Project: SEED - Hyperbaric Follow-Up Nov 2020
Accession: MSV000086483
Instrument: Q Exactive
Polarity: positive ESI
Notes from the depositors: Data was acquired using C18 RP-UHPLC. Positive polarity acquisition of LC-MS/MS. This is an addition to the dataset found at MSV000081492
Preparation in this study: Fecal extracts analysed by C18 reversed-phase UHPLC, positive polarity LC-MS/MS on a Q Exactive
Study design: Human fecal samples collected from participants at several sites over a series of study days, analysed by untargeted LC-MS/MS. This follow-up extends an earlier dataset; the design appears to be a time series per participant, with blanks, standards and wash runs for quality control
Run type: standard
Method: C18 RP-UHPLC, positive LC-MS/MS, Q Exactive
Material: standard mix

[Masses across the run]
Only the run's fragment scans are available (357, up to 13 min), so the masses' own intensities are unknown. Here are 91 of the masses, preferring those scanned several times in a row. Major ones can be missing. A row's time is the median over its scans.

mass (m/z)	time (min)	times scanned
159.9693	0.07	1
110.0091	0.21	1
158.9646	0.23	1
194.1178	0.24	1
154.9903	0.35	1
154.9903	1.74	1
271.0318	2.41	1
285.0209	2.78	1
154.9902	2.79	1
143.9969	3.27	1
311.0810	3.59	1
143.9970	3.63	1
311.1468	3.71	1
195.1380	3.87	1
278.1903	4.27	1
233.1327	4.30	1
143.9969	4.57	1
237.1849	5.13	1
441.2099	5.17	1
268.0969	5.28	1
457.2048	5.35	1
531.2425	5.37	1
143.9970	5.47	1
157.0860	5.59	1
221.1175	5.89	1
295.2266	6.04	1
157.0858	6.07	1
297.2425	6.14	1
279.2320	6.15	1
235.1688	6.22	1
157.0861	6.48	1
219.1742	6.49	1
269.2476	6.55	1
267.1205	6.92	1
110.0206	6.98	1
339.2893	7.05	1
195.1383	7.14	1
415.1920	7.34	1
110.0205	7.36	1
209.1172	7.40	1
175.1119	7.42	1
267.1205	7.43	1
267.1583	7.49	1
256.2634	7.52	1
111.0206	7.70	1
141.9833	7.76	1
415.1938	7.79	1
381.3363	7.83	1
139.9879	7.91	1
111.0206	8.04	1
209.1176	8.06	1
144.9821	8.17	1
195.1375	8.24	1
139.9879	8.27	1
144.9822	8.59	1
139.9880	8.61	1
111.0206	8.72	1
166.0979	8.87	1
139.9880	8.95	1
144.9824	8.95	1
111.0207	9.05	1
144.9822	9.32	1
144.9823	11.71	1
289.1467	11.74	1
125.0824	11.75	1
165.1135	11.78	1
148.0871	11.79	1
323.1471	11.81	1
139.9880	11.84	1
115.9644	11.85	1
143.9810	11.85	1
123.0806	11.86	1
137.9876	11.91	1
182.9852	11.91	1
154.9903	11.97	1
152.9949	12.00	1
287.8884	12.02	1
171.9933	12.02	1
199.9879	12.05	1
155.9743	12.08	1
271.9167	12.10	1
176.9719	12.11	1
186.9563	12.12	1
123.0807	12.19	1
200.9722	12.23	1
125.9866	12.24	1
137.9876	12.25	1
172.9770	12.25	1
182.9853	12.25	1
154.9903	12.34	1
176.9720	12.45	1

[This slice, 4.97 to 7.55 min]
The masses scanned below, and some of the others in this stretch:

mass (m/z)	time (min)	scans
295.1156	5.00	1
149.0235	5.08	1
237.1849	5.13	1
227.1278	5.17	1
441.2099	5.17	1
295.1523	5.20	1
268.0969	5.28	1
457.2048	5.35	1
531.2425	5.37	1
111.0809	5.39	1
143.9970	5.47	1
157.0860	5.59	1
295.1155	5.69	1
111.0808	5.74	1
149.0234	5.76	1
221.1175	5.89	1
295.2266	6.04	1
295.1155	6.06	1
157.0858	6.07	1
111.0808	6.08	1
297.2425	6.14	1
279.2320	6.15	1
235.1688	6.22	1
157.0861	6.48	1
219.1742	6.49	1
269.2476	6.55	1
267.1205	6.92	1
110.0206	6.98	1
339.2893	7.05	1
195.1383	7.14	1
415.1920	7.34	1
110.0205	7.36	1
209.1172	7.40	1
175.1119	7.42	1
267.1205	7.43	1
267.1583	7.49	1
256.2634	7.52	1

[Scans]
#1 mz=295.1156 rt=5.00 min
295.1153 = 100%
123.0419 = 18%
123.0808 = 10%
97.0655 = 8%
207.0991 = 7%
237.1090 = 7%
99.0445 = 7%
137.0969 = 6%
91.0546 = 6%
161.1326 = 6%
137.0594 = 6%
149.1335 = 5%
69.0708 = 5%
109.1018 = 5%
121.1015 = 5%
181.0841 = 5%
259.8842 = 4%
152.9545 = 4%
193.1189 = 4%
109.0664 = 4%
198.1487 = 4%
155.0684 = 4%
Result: Ion formula probably C13H20NaO6+.
Fragment ions:
  295.1153 C13H20NaO6+ (precursor)
  207.0991 C10H16NaO3+ loss of C3H4O3
  181.0841 C8H14NaO3+
  155.0684 C6H12NaO3+
  149.1335 C11H17+
  137.0969 C9H13O+
  137.0594 C8H9O2+
  123.0419 C5H8NaO2+
  121.1015 C9H13+
  109.1018 C8H13+
  99.0445 C5H7O2+
  97.0655 C6H9O+
  91.0546 C7H7+
  69.0708 C5H9+

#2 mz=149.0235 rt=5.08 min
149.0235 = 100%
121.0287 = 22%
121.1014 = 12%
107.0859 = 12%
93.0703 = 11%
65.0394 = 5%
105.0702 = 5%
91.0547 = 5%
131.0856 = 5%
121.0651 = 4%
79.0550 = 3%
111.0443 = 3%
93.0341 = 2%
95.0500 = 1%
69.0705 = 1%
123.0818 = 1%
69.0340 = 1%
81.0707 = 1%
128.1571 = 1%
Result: Ion formula C8H5O3+; adduct and structure open.

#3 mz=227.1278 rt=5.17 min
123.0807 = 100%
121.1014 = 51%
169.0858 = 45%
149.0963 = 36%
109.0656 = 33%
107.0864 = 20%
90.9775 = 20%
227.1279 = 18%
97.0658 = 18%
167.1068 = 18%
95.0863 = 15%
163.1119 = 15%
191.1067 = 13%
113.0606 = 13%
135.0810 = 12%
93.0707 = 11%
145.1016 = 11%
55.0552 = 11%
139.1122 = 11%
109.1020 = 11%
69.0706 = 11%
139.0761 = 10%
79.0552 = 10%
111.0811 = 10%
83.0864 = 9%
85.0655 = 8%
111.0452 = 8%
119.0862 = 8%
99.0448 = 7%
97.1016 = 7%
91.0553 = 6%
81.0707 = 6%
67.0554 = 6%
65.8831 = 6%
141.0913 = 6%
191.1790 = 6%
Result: C12H19O4+; most likely C12H18O4 as [M+H]+. No structure assigned.
Fragment ions:
  227.1279 C12H19O4+ (precursor)
  191.1067 C12H15O2+ loss of 2 H2O
  169.0858 C9H13O3+ loss of C3H6O
  167.1068 C10H15O2+ loss of C2H4O2
  163.1119 C11H15O+ loss of CH2O2 + H2O
  149.0963 C10H13O+ loss of C2H6O3
  145.1016 C11H13+
  141.0913 C8H13O2+ loss of C4H6O2
  139.1122 C9H15O+ loss of C3H4O3
  139.0761 C8H11O2+ loss of C4H8O2
  135.0810 C9H11O+ loss of C3H8O3
  121.1014 C9H13+
  119.0862 C9H11+
  113.0606 C6H9O2+
  111.0811 C7H11O+
  111.0452 C6H7O2+
  109.1020 C8H13+
  109.0656 C7H9O+
  107.0864 C8H11+
  99.0448 C5H7O2+
  97.1016 C7H13+
  97.0658 C6H9O+
  95.0863 C7H11+
  93.0707 C7H9+
  91.0553 C7H7+
  85.0655 C5H9O+
  83.0864 C6H11+
  81.0707 C6H9+
  79.0552 C6H7+
  69.0706 C5H9+
  55.0552 C4H7+

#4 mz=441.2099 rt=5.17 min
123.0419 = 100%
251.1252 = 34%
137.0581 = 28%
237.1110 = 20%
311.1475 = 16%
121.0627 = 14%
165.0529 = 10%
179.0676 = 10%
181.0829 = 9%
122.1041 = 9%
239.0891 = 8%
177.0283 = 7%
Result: Ion formula probably C20H34NaO9+.
Fragment ions:
  311.1475 C14H24NaO6+
  251.1252 C12H20NaO4+
  239.0891 C10H16NaO5+
  237.1110 C11H18NaO4+
  179.0676 C8H12NaO3+
  165.0529 C7H10NaO3+
  137.0581 C6H10NaO2+
  123.0419 C5H8NaO2+
  121.0627 C6H10NaO+

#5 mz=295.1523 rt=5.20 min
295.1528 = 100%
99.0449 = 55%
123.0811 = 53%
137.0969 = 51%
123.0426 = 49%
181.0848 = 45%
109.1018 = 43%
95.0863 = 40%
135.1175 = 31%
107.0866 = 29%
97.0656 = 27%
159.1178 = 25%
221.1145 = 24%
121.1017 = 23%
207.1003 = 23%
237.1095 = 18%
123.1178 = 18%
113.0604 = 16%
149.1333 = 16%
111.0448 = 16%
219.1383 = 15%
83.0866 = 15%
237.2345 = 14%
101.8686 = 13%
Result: Ion formula probably C14H24NaO5+. This ion alone may not settle the call.
Fragment ions:
  295.1528 C14H24NaO5+ (precursor)
  237.1095 C11H18NaO4+ loss of C3H6O
  221.1145 C11H18NaO3+ loss of C3H6O2
  219.1383 C14H19O2+
  207.1003 C10H16NaO3+ loss of C4H8O2
  181.0848 C8H14NaO3+
  159.1178 C12H15+
  149.1333 C11H17+
  137.0969 C9H13O+
  135.1175 C10H15+
  123.1178 C9H15+
  123.0426 C5H8NaO2+
  121.1017 C9H13+
  113.0604 C6H9O2+
  111.0448 C6H7O2+
  109.1018 C8H13+
  107.0866 C8H11+
  99.0449 C5H7O2+
  97.0656 C6H9O+
  95.0863 C7H11+
  83.0866 C6H11+

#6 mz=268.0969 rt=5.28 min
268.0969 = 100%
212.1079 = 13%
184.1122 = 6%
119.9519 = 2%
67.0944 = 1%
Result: Ion formula C16H14NO3+; adduct and structure open.
Fragment ions:
  268.0969 C16H14NO3+ (precursor)
  212.1079 C14H14NO+ loss of C2O2
  184.1122 C13H14N+ loss of C3O3

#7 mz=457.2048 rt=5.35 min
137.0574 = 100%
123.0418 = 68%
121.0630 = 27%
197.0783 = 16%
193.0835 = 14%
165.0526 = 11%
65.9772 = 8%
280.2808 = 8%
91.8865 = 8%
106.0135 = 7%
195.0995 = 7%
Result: C20H34NaO10+; most likely C20H34O10 as [M+Na]+. No structure assigned. This scan alone may not settle the call.
Fragment ions:
  197.0783 C8H14NaO4+
  195.0995 C9H16NaO3+
  193.0835 C9H14NaO3+
  165.0526 C7H10NaO3+
  137.0574 C6H10NaO2+
  123.0418 C5H8NaO2+
  121.0630 C6H10NaO+

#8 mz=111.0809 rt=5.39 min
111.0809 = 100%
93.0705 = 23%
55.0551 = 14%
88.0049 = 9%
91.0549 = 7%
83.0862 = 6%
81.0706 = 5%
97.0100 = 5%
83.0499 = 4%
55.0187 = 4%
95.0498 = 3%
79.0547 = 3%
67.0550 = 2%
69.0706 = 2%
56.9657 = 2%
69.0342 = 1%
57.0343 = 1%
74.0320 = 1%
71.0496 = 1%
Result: C7H11O+; most likely C7H10O as [M+H]+. No structure assigned.
Fragment ions:
  111.0809 C7H11O+ (precursor)
  95.0498 C6H7O+ loss of CH4
  93.0705 C7H9+ loss of H2O
  83.0862 C6H11+ loss of CO
  83.0499 C5H7O+ loss of C2H4
  81.0706 C6H9+ loss of CH2O
  79.0547 C6H7+ loss of CH4O
  69.0706 C5H9+ loss of C2H2O
  69.0342 C4H5O+ loss of C3H6
  67.0550 C5H7+ loss of C2H4O
  57.0343 C3H5O+ loss of C4H6
  55.0551 C4H7+ loss of C3H4O
  55.0187 C3H3O+ loss of C4H8
Ranked candidates for C7H10O [M+H]+:
  3-cyclohexene-1-carboxaldehyde, O=CC1CC=CCC1 (19%)
  not listed (81%)

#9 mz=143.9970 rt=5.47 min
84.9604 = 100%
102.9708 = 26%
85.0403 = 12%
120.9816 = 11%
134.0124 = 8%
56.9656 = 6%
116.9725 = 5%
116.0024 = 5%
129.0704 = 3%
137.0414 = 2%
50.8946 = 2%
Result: Probably not a sample metabolite as such: calcium adduct ion, CaC4H5N2Na+.

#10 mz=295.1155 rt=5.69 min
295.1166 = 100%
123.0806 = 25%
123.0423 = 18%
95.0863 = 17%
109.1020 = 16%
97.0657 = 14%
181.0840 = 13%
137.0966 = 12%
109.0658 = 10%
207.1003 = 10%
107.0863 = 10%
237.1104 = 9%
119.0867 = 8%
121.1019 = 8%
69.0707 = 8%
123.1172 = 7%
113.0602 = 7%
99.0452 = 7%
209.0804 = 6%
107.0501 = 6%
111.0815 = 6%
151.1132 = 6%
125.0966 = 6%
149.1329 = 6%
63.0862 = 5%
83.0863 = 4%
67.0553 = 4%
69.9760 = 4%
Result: Ion formula probably C13H20NaO6+.
Fragment ions:
  295.1166 C13H20NaO6+ (precursor)
  237.1104 C11H18NaO4+ loss of C2H2O2
  209.0804 C11H13O4+
  207.1003 C10H16NaO3+ loss of C3H4O3
  181.0840 C8H14NaO3+
  149.1329 C11H17+
  137.0966 C9H13O+
  125.0966 C8H13O+
  123.1172 C9H15+
  123.0423 C5H8NaO2+
  121.1019 C9H13+
  119.0867 C9H11+
  113.0602 C6H9O2+
  111.0815 C7H11O+
  109.1020 C8H13+
  109.0658 C7H9O+
  107.0863 C8H11+
  107.0501 C7H7O+
  99.0452 C5H7O2+
  97.0657 C6H9O+
  95.0863 C7H11+
  83.0863 C6H11+
  69.0707 C5H9+
  67.0553 C5H7+

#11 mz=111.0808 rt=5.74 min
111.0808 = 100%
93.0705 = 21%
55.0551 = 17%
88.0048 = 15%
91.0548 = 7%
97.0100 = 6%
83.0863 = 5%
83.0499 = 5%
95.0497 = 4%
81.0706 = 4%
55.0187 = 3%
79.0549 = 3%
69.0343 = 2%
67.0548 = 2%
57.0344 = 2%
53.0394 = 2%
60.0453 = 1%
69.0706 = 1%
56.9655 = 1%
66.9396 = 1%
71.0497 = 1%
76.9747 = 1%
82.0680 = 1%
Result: C7H11O+; most likely C7H10O as [M+H]+. No structure assigned.
Fragment ions:
  111.0808 C7H11O+ (precursor)
  95.0497 C6H7O+ loss of CH4
  93.0705 C7H9+ loss of H2O
  83.0863 C6H11+ loss of CO
  83.0499 C5H7O+ loss of C2H4
  81.0706 C6H9+ loss of CH2O
  79.0549 C6H7+ loss of CH4O
  69.0706 C5H9+ loss of C2H2O
  69.0343 C4H5O+ loss of C3H6
  67.0548 C5H7+ loss of C2H4O
  57.0344 C3H5O+ loss of C4H6
  55.0551 C4H7+ loss of C3H4O
  55.0187 C3H3O+ loss of C4H8
  53.0394 C4H5+ loss of C3H6O
Ranked candidates for C7H10O [M+H]+:
  3-cyclohexene-1-carboxaldehyde, O=CC1CC=CCC1 (19%)
  not listed (81%)

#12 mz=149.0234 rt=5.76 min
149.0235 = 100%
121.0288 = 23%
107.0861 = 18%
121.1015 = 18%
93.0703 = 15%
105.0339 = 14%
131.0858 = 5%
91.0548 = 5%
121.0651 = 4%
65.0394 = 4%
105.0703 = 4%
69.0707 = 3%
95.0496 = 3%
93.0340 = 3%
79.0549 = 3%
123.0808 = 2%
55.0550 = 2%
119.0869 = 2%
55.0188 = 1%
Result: Ion formula C8H5O3+; adduct and structure open.

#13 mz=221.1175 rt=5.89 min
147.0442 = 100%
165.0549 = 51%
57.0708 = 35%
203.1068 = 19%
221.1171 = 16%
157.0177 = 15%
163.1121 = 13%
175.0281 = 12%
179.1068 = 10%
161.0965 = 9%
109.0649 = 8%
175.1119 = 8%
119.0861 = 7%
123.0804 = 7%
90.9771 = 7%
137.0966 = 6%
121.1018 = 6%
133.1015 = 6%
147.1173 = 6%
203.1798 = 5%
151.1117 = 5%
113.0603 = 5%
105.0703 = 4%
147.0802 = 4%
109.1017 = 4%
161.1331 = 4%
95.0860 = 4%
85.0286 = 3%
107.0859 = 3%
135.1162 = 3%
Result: C13H17O3+; most likely C13H16O3 as [M+H]+. No structure assigned.
Fragment ions:
  221.1171 C13H17O3+ (precursor)
  203.1068 C13H15O2+ loss of H2O
  179.1068 C11H15O2+ loss of C2H2O
  175.1119 C12H15O+ loss of CH2O2
  165.0549 C9H9O3+ loss of C4H8
  163.1121 C11H15O+ loss of C2H2O2
  161.0965 C11H13O+ loss of C2H4O2
  151.1117 C10H15O+ loss of C3H2O2
  147.1173 C11H15+ loss of C2H2O3
  147.0802 C10H11O+ loss of C3H6O2
  147.0442 C9H7O2+ loss of C4H10O
  137.0966 C9H13O+ loss of C4H4O2
  133.1015 C10H13+ loss of C3H4O3
  121.1018 C9H13+
  119.0861 C9H11+
  113.0603 C6H9O2+
  109.0649 C7H9O+
  105.0703 C8H9+
  57.0708 C4H9+

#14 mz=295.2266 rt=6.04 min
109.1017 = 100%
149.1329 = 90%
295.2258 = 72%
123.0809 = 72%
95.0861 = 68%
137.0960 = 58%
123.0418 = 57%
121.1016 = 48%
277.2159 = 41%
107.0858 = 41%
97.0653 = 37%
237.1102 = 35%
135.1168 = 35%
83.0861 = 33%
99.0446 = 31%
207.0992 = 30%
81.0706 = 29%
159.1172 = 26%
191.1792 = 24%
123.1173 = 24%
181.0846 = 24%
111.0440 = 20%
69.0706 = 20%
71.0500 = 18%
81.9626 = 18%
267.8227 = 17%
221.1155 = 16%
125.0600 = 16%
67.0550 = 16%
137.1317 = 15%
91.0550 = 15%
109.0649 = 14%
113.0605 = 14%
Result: Ion formula C18H31O3+; adduct and structure open. This scan alone may not settle the call.
Fragment ions:
  295.2258 C18H31O3+ (precursor)
  191.1792 C14H23+
  159.1172 C12H15+
  149.1329 C11H17+
  137.0960 C9H13O+
  135.1168 C10H15+
  125.0600 C7H9O2+
  123.1173 C9H15+
  121.1016 C9H13+
  113.0605 C6H9O2+
  111.0440 C6H7O2+
  109.1017 C8H13+
  109.0649 C7H9O+
  107.0858 C8H11+
  99.0446 C5H7O2+
  97.0653 C6H9O+
  95.0861 C7H11+
  91.0550 C7H7+
  83.0861 C6H11+
  81.0706 C6H9+
  71.0500 C4H7O+
  69.0706 C5H9+
  67.0550 C5H7+

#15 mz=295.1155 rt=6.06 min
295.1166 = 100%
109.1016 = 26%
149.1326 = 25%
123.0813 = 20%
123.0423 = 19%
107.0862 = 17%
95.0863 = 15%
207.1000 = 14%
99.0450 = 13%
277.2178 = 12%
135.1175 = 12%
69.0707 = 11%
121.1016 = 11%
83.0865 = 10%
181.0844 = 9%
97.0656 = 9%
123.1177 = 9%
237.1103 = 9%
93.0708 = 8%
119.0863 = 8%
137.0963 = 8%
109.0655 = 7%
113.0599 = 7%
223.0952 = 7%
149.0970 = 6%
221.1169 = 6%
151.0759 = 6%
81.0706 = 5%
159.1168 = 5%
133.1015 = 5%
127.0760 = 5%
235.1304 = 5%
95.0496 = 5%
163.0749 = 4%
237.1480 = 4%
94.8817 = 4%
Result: Ion formula probably C13H20NaO6+.
Fragment ions:
  295.1166 C13H20NaO6+ (precursor)
  237.1103 C11H18NaO4+ loss of C2H2O2
  223.0952 C10H16NaO4+ loss of C3H4O2
  221.1169 C13H17O3+
  207.1000 C10H16NaO3+ loss of C3H4O3
  181.0844 C8H14NaO3+
  163.0749 C10H11O2+
  159.1168 C12H15+
  151.0759 C9H11O2+
  149.1326 C11H17+
  149.0970 C10H13O+
  137.0963 C9H13O+
  135.1175 C10H15+
  133.1015 C10H13+
  127.0760 C7H11O2+
  123.1177 C9H15+
  123.0423 C5H8NaO2+
  121.1016 C9H13+
  119.0863 C9H11+
  113.0599 C6H9O2+
  109.1016 C8H13+
  109.0655 C7H9O+
  107.0862 C8H11+
  99.0450 C5H7O2+
  97.0656 C6H9O+
  95.0863 C7H11+
  95.0496 C6H7O+
  93.0708 C7H9+
  83.0865 C6H11+
  81.0706 C6H9+
  69.0707 C5H9+

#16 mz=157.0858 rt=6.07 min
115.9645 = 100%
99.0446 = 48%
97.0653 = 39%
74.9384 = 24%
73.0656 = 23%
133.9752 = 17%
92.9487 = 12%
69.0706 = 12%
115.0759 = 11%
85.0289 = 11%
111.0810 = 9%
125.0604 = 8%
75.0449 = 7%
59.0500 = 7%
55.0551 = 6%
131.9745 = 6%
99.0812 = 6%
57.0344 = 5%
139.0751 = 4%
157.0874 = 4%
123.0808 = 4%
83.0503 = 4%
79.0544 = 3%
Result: Ion formula C8H13O3+; adduct and structure open.

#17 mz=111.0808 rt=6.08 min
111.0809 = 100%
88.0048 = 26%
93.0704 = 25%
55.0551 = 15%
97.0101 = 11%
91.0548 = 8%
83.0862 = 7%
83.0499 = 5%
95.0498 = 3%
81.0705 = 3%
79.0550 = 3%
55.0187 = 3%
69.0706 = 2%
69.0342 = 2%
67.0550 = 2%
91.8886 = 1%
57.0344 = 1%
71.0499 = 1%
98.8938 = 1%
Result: C7H11O+; most likely C7H10O as [M+H]+. No structure assigned.
Fragment ions:
  111.0809 C7H11O+ (precursor)
  95.0498 C6H7O+ loss of CH4
  93.0704 C7H9+ loss of H2O
  83.0862 C6H11+ loss of CO
  83.0499 C5H7O+ loss of C2H4
  81.0705 C6H9+ loss of CH2O
  79.0550 C6H7+ loss of CH4O
  71.0499 C4H7O+ loss of C3H4
  69.0706 C5H9+ loss of C2H2O
  69.0342 C4H5O+ loss of C3H6
  67.0550 C5H7+ loss of C2H4O
  57.0344 C3H5O+ loss of C4H6
  55.0551 C4H7+ loss of C3H4O
  55.0187 C3H3O+ loss of C4H8
Ranked candidates for C7H10O [M+H]+:
  3-cyclohexene-1-carboxaldehyde, O=CC1CC=CCC1 (19%)
  not listed (81%)

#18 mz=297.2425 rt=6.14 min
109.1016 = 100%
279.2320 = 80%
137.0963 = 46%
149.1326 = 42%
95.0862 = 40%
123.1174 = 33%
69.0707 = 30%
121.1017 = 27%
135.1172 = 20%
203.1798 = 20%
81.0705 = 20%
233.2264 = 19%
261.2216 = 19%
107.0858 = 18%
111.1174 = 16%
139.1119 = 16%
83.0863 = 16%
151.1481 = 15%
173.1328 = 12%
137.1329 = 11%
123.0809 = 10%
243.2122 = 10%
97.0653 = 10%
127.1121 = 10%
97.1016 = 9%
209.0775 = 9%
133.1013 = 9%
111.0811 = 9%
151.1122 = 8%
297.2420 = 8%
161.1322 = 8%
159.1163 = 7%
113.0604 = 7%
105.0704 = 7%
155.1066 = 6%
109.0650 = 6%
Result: Ion formula C18H33O3+; adduct and structure open.
Fragment ions:
  297.2420 C18H33O3+ (precursor)
  279.2320 C18H31O2+ loss of H2O
  261.2216 C18H29O+ loss of 2 H2O
  243.2122 C18H27+ loss of 3 H2O
  233.2264 C17H29+ loss of CH2O2 + H2O
  203.1798 C15H23+
  161.1322 C12H17+
  159.1163 C12H15+
  155.1066 C9H15O2+
  151.1481 C11H19+
  151.1122 C10H15O+
  149.1326 C11H17+
  139.1119 C9H15O+
  137.1329 C10H17+
  137.0963 C9H13O+
  135.1172 C10H15+
  133.1013 C10H13+
  127.1121 C8H15O+
  123.1174 C9H15+
  121.1017 C9H13+
  113.0604 C6H9O2+
  111.1174 C8H15+
  111.0811 C7H11O+
  109.1016 C8H13+
  109.0650 C7H9O+
  107.0858 C8H11+
  105.0704 C8H9+
  97.1016 C7H13+
  97.0653 C6H9O+
  95.0862 C7H11+
  83.0863 C6H11+
  81.0705 C6H9+
  69.0707 C5H9+

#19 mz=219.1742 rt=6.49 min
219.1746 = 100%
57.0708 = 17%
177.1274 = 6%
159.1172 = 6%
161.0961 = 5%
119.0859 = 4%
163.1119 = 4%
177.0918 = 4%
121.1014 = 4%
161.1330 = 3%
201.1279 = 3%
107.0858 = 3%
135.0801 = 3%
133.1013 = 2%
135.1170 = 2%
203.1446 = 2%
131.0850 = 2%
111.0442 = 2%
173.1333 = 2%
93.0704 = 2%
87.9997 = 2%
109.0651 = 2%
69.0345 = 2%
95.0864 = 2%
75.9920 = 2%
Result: Ion formula C15H23O+; adduct and structure open.
Fragment ions:
  219.1746 C15H23O+ (precursor)
  177.1274 C12H17O+ loss of C3H6
  173.1333 C13H17+ loss of C2H6O
  163.1119 C11H15O+ loss of C4H8
  161.1330 C12H17+ loss of C3H6O
  161.0961 C11H13O+ loss of C4H10
  159.1172 C12H15+ loss of C3H8O
  135.1170 C10H15+ loss of C5H8O
  135.0801 C9H11O+ loss of C6H12
  133.1013 C10H13+ loss of C5H10O
  131.0850 C10H11+ loss of C5H12O
  121.1014 C9H13+ loss of C6H10O
  119.0859 C9H11+
  109.0651 C7H9O+
  107.0858 C8H11+
  95.0864 C7H11+
  93.0704 C7H9+
  69.0345 C4H5O+
  57.0708 C4H9+

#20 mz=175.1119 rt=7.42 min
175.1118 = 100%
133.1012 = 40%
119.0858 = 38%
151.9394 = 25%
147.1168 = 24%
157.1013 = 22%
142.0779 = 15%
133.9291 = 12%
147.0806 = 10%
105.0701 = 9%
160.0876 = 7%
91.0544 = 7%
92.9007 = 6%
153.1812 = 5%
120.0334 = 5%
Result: Ion formula C12H15O+; adduct and structure open.
Fragment ions:
  175.1118 C12H15O+ (precursor)
  157.1013 C12H13+ loss of H2O
  147.1168 C11H15+ loss of CO
  147.0806 C10H11O+ loss of C2H4
  142.0779 C11H10+•
  133.1012 C10H13+ loss of C2H2O
  119.0858 C9H11+ loss of C3H4O
  105.0701 C8H9+ loss of C4H6O
  91.0544 C7H7+ loss of C5H8O

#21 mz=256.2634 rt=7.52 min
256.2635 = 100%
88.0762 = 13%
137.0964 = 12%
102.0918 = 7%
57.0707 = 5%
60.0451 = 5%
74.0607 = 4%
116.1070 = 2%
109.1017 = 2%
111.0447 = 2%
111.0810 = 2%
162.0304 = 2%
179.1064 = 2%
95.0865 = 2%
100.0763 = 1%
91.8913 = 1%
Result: C16H34NO+; most likely C16H33NO as [M+H]+. No structure assigned.
Fragment ions:
  256.2635 C16H34NO+ (precursor)
  116.1070 C6H14NO+
  111.0810 C7H11O+
  109.1017 C8H13+
  102.0918 C5H12NO+
  100.0763 C5H10NO+
  95.0865 C7H11+
  88.0762 C4H10NO+
  74.0607 C3H8NO+
  60.0451 C2H6NO+
  57.0707 C4H9+
Ranked candidates for C16H33NO [M+H]+:
  Palmitamide, CCCCCCCCCCCCCCCC(N)=O (48%)
  N-tetradecylacetamide, CCCCCCCCCCCCCCNC(C)=O (7%)
  not listed (45%)

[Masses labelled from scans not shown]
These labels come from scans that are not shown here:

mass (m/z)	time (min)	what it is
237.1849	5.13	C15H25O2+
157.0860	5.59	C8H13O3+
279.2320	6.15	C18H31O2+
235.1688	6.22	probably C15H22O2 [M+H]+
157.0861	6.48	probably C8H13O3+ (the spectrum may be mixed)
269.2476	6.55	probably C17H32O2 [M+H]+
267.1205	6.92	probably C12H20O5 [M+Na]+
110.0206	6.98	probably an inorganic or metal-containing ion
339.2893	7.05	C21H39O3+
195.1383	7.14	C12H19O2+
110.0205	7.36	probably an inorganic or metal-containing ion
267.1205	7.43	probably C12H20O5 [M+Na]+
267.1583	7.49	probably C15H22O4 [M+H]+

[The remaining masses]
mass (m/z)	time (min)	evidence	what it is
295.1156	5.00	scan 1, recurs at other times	tentatively C13H20NaO6+ (perhaps background, or a peak's tail)
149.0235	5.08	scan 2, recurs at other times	probably C8H5O3+ (perhaps background, or a peak's tail)
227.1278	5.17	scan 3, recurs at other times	probably C12H18O4 [M+H]+ (perhaps background, or a peak's tail)
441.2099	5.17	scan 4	tentatively C20H34NaO9+
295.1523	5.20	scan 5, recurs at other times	tentatively C14H24NaO5+ (perhaps background, or a peak's tail)
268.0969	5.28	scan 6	C16H14NO3+
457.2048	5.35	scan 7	probably C20H34O10 [M+Na]+
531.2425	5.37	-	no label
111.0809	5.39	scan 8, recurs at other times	probably C7H10O [M+H]+ (perhaps background, or a peak's tail)
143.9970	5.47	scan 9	probably a calcium adduct ion
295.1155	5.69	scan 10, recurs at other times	tentatively C13H20NaO6+ (perhaps background, or a peak's tail)
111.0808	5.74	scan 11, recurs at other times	probably C7H10O [M+H]+ (perhaps background, or a peak's tail)
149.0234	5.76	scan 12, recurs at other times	probably C8H5O3+ (perhaps background, or a peak's tail)
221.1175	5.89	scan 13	probably C13H16O3 [M+H]+
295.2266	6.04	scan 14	probably C18H31O3+
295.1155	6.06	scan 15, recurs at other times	tentatively C13H20NaO6+ (perhaps background, or a peak's tail)
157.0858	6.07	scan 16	probably C8H13O3+
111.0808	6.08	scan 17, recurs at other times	probably C7H10O [M+H]+ (perhaps background, or a peak's tail)
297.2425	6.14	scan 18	C18H33O3+
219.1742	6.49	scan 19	C15H23O+
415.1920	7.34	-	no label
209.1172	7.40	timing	probably [M+H-2H2O]+ of the molecule that gives 267.1205 (C12H20O5)
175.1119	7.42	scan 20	C12H15O+
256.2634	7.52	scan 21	probably C16H33NO [M+H]+

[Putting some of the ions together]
- At 7.43 min, 2 masses probably come from one molecule, C12H20O5: 267.1205 [M+Na]+ and 209.1172 [M+H-2H2O]+.